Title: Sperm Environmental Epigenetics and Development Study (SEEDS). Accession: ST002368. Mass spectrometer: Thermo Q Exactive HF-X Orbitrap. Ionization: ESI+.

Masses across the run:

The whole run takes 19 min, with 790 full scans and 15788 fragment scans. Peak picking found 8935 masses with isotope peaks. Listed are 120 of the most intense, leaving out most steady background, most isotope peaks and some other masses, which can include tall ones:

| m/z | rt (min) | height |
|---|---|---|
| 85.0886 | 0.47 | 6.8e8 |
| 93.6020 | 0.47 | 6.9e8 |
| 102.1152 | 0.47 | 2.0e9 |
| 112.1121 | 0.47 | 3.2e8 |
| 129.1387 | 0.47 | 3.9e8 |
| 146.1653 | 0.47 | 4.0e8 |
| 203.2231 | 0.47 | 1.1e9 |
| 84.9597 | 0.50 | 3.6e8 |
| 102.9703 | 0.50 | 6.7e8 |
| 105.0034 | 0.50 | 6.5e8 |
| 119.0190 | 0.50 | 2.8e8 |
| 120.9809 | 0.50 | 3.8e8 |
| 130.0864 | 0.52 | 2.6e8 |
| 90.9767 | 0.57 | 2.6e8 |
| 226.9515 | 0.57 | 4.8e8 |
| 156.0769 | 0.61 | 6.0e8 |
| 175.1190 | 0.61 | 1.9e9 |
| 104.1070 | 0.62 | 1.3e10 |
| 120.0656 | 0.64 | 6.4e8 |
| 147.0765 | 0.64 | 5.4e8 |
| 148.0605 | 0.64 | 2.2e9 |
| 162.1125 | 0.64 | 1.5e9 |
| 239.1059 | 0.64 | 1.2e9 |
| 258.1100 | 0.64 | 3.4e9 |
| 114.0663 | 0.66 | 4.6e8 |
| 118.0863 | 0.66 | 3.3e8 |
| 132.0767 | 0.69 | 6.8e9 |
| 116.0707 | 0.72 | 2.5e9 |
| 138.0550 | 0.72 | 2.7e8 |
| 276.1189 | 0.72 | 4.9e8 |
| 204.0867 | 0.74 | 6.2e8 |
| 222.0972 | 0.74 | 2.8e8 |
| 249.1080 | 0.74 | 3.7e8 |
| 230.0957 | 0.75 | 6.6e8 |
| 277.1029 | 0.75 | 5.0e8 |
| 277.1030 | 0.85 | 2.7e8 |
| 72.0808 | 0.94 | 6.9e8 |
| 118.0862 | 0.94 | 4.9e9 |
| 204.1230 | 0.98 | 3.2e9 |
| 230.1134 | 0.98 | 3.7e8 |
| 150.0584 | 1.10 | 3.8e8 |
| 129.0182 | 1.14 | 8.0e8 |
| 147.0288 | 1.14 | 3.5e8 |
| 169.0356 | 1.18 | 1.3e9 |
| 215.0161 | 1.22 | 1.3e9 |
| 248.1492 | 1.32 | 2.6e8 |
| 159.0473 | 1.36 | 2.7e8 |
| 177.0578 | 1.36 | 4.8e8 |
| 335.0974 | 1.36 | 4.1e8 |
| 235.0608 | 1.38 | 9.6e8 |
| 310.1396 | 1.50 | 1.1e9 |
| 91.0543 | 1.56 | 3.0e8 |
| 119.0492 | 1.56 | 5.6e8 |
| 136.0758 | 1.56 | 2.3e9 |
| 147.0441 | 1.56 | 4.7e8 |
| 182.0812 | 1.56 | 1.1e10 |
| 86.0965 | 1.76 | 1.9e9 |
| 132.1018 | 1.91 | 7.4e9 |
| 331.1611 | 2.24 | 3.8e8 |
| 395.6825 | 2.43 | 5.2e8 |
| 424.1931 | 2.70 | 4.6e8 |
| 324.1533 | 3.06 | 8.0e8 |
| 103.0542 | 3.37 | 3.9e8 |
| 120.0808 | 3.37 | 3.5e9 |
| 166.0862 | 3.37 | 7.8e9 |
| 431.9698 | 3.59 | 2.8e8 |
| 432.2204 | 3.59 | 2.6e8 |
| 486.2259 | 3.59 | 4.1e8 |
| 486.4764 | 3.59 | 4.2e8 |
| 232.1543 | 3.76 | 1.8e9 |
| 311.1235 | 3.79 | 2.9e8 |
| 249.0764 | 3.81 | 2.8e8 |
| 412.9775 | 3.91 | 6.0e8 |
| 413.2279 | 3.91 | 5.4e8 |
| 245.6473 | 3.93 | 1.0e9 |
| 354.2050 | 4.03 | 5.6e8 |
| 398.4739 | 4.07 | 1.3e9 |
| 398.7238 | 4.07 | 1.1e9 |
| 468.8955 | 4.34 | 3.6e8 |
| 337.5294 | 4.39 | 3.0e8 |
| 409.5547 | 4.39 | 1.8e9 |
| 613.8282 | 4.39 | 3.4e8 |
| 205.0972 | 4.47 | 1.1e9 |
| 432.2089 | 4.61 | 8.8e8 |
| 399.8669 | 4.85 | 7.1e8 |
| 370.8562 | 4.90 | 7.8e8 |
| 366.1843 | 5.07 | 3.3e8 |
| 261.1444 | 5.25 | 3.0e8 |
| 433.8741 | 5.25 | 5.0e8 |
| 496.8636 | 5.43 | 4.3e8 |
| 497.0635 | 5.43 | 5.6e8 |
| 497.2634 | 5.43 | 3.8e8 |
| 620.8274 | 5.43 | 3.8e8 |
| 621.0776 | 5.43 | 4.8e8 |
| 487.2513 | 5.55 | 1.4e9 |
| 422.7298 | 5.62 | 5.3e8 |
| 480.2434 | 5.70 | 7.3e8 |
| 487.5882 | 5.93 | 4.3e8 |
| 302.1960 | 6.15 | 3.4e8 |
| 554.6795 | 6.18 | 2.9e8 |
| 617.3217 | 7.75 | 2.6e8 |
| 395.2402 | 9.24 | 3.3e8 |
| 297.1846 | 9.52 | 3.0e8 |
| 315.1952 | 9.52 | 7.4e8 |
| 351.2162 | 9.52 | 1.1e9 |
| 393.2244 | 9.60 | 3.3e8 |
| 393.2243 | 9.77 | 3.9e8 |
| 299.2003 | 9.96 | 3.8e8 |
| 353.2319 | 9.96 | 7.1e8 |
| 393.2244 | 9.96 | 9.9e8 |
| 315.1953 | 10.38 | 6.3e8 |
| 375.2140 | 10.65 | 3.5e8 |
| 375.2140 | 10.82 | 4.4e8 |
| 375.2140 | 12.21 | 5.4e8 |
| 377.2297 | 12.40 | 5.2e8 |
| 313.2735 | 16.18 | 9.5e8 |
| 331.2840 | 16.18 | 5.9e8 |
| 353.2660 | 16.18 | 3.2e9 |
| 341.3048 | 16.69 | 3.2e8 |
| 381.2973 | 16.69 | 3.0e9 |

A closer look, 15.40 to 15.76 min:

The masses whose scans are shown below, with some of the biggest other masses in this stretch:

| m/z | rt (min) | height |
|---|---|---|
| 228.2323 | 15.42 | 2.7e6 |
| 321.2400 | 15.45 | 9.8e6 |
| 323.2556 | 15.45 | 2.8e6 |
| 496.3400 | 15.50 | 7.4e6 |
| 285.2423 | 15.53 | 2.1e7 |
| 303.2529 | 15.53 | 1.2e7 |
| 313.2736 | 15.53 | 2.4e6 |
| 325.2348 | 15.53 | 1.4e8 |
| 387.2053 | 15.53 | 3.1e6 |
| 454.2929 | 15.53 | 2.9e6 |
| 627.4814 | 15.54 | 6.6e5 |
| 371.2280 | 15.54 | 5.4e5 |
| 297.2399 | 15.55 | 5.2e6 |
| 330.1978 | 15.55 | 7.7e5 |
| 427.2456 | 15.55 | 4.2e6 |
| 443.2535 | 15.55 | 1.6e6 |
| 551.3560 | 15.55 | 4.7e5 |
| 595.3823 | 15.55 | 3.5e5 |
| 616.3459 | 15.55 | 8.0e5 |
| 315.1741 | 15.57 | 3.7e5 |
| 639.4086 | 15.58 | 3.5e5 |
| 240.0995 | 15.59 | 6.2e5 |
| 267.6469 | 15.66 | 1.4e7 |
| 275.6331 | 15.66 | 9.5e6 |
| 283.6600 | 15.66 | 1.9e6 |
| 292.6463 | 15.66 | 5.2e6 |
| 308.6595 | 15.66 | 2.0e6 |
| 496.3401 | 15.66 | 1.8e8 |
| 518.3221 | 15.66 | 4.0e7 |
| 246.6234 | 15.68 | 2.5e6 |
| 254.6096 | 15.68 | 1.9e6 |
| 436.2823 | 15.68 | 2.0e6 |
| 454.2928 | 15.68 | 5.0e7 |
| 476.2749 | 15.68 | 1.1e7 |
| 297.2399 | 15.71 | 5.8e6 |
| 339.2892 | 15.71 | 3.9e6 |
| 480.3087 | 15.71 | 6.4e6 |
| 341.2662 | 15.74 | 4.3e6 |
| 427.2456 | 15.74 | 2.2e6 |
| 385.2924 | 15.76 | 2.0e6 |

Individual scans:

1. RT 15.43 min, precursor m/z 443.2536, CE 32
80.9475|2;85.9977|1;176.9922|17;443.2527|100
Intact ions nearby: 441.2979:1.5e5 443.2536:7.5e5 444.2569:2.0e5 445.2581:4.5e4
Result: Ion formula probably C21H41NaO6P+. Confidence 0.89. Likely class: Glycerophospholipids.
Peak formulas, by exact mass:
176.9922 C3H7NaO5P+
443.2527 C21H41NaO6P+ (precursor)

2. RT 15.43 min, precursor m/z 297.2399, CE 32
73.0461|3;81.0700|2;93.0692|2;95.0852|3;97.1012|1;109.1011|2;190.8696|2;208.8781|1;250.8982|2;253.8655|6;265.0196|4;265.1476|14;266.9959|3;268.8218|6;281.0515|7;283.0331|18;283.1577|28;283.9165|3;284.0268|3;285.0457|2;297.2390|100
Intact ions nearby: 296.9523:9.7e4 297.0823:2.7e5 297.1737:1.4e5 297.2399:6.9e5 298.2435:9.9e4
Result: Reads as siloxane background ion. A better scan would help confirm this. Confidence 0.93. The spectrum may be mixed.

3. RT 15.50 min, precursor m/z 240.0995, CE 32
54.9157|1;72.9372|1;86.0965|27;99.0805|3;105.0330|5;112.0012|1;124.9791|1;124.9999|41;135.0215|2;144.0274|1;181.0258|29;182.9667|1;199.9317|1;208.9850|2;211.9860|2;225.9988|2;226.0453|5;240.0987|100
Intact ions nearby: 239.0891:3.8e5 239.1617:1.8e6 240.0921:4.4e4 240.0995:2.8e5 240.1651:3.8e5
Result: Precursor loses C3H9N to 181.0258. Fragments with one fitting formula: 99.0805 C6H11O+, 86.0965 C5H12N+. Commonly read as 86.0965 (leucine or isoleucine immonium), though other structures fit. Formula: undetermined. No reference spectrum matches. The spectrum may be mixed.

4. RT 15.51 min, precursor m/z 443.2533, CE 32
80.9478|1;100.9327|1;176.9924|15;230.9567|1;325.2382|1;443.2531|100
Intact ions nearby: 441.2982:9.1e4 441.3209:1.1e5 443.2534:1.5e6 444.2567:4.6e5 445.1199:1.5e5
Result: Ion formula probably C21H41NaO6P+. Confidence 0.89. Likely class: Glycerophospholipids.
Peak formulas, by exact mass:
176.9924 C3H7NaO5P+
443.2531 C21H41NaO6P+ (precursor)

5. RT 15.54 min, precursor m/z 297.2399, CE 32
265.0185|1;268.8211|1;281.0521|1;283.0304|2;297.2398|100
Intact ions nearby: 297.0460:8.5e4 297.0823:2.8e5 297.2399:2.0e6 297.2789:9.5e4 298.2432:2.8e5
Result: Reads as siloxane background ion. A better scan would help confirm this. Confidence 0.93.

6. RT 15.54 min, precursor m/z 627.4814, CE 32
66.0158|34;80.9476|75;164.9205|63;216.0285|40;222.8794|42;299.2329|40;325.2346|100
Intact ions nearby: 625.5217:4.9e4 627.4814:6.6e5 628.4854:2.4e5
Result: Composition C34H68NaO8+; not identified further. Another ion of the same compound would help confirm this. Some main peaks are unassigned, so the spectrum may be mixed.

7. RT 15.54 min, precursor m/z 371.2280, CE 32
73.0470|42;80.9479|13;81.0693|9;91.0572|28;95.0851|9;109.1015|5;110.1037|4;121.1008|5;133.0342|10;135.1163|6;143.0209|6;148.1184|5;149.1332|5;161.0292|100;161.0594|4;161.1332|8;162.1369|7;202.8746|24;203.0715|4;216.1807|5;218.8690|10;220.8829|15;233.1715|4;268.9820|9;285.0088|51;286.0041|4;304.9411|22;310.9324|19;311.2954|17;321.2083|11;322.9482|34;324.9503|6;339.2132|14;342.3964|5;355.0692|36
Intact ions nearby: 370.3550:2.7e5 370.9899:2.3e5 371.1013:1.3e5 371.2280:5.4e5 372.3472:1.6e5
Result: Ion formula probably C16H35O9+. This spectrum alone may not be enough to confirm it. Some main peaks are unassigned, so the spectrum may be mixed.

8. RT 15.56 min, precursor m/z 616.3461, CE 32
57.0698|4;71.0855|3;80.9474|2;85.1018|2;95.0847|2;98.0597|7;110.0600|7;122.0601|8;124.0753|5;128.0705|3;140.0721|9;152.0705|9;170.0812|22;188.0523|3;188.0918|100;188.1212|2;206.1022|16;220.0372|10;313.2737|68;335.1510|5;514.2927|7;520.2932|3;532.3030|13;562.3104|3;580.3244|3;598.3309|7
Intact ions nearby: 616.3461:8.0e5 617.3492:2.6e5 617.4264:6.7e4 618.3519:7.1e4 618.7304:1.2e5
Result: C27H55NO12P+; most likely C27H54NO12P as [M+H]+. No structure assigned. Confidence 0.85. Likely class: Glycerophospholipids.
Candidates for C27H54NO12P [M+H]+, with the chance of each:
CCCCCCCCCCCCCCCC(=O)OCC(O)COP(=O)(O)OCCNCC1(O)OCC(O)C(O)C1O (0.41)
CCCCCCCCCCCCCCCC(=O)OC(CO)COP(=O)(O)OCCNCC1(O)OCC(O)C(O)C1O (0.13)
not listed (0.46)
Peak formulas, by exact mass:
98.0597 C5H8NO+
110.0600 C6H8NO+
122.0601 C7H8NO+
124.0753 C7H10NO+
152.0705 C8H10NO2+
170.0812 C8H12NO3+
188.0918 C8H14NO4+
206.1022 C8H16NO5+
220.0372 C7H11NO5P+
313.2737 C19H37O3+
514.2927 C26H45NO7P+
532.3030 C26H47NO8P+

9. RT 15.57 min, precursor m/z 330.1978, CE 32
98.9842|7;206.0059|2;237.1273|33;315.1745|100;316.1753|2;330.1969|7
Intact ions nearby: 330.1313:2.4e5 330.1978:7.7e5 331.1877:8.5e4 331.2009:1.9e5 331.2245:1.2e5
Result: Formula candidates: C21H29ClN+ 0.10. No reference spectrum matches.

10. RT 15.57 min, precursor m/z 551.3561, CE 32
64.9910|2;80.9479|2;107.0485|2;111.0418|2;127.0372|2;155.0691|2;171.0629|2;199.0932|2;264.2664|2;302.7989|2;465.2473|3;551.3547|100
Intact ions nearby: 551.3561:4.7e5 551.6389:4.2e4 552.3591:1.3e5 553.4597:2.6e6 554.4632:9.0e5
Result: C29H52NaO8+; most likely C29H52O8 as [M+Na]+. No structure assigned. Confidence 0.92. Likely class: Benzene and substituted derivatives. A better scan would help confirm this.
Candidates for C29H52O8 [M+Na]+, with the chance of each:
CCCCCCC(C)(C)c1ccc(OCCOCCOCCOCCOCCOCCOCCO)cc1 (0.44)
CCC(C)(C)CC(C)(C)c1ccc(OCCOCCOCCOCCOCCOCCOCCO)cc1 (in silico) (0.03)
not listed (0.53)
Peak formulas, by exact mass:
107.0485 C7H7O+
111.0418 C4H8NaO2+
127.0372 C4H8NaO3+
171.0629 C6H12NaO4+
199.0932 C8H16NaO4+
465.2473 C23H38NaO8+
551.3547 C29H52NaO8+ (precursor)

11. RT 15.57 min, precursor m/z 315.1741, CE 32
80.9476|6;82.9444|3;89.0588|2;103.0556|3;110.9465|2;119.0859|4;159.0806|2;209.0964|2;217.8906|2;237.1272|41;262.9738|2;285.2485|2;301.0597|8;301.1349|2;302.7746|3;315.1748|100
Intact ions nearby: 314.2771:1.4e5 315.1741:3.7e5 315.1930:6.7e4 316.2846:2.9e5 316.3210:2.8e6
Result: Precursor loses C6H6 to 237.1272. Formula candidates: C23H23O+ 0.64. Under C23H23O+: peaks explained: 237.1272 C17H17O+, 209.0964 C15H13O+, 159.0806 C11H11O+, 119.0859 C9H11+. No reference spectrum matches.

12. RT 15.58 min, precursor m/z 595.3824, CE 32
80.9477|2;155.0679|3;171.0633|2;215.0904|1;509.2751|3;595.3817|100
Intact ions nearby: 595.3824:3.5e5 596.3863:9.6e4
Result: Ion formula probably C33H55O9+. A better scan would help confirm this.

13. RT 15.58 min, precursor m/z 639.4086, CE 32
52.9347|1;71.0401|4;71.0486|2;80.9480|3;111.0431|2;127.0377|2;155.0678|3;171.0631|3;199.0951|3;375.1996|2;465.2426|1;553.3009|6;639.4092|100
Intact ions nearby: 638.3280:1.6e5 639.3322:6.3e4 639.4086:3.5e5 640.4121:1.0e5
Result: Ion formula probably C33H60NaO10+. A better scan would help confirm this.

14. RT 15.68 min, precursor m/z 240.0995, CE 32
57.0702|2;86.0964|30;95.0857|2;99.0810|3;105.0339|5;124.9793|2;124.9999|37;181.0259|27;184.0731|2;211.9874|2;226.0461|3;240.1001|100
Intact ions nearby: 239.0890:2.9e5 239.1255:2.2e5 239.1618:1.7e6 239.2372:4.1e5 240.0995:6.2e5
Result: Composition C8H19NO5P+; not identified further. Confidence 1.00. Likely class: Organic phosphoric acids and derivatives. Possibly formed in the source.
Peak formulas, by exact mass:
57.0702 C4H9+
86.0964 C5H12N+
95.0857 C7H11+
99.0810 C6H11O+
105.0339 C7H5O+
124.9999 C2H6O4P+
181.0259 C5H10O5P+
184.0731 C5H15NO4P+
240.1001 C8H19NO5P+ (precursor)

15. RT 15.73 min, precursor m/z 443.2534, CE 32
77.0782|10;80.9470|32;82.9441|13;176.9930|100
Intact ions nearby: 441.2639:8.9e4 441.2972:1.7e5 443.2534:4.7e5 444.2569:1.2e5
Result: Ion formula probably C21H41NaO6P+. Confidence 0.53.
Peak formulas, by exact mass:
176.9930 C3H7NaO5P+

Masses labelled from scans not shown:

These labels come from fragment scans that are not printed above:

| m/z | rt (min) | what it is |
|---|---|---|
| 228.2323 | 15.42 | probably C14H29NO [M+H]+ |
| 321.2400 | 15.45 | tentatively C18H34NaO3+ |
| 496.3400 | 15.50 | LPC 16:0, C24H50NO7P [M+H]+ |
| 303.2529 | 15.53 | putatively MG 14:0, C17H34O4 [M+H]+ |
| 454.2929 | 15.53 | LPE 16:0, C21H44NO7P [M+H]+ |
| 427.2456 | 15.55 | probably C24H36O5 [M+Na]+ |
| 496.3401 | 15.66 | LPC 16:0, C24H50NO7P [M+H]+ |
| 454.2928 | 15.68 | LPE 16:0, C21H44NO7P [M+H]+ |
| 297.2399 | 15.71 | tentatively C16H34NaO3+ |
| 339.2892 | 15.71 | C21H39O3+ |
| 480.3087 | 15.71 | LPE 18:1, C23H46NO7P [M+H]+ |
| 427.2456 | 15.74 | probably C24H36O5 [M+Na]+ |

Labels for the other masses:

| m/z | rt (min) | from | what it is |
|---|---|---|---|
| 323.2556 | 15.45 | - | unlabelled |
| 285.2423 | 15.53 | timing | probably [M+H-H2O]+ of the molecule that gives 303.2529 (putatively MG 14:0) |
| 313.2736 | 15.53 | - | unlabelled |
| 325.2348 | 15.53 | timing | probably [M+Na]+ of the molecule that gives 303.2529 (putatively MG 14:0) |
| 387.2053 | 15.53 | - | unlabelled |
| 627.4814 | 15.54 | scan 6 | probably C34H68NaO8+ (the spectrum may be mixed) |
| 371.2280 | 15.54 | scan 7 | tentatively C16H35O9+ (the spectrum may be mixed) |
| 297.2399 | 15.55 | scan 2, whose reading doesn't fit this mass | unlabelled |
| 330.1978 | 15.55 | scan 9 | unlabelled |
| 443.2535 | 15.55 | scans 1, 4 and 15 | tentatively C21H41NaO6P+ |
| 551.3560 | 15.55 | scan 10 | probably C29H52O8 [M+Na]+ |
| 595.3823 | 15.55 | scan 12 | tentatively C33H55O9+ |
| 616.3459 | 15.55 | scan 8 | probably C27H54NO12P [M+H]+ |
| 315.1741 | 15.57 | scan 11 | unlabelled |
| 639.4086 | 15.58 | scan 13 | tentatively C33H60NaO10+ |
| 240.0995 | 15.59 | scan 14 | C8H19NO5P+ |
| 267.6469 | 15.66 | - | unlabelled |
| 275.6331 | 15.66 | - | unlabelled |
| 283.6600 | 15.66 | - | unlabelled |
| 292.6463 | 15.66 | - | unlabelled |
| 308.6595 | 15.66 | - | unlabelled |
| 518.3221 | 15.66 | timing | probably [M+Na]+ of the molecule that gives 496.3401 (LPC 16:0) |
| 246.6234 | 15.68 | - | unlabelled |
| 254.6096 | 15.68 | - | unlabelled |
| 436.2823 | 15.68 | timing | probably [M+H-H2O]+ of the molecule that gives 454.2928 (LPE 16:0) |
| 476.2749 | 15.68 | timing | probably [M+Na]+ of the molecule that gives 454.2928 (LPE 16:0) |
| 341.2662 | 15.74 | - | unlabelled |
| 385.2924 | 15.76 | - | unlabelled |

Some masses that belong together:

- At 15.53 min, 3 masses probably come from one molecule, putatively MG 14:0 (C17H34O4): 303.2529 [M+H]+, 325.2348 [M+Na]+ and 285.2423 [M+H-H2O]+.
- At 15.66 min, 2 masses probably come from one molecule, LPC 16:0 (C24H50NO7P): 496.3401 [M+H]+ and 518.3221 [M+Na]+.
- At 15.68 min, 3 masses probably come from one molecule, LPE 16:0 (C21H44NO7P): 454.2928 [M+H]+, 476.2749 [M+Na]+ and 436.2823 [M+H-H2O]+.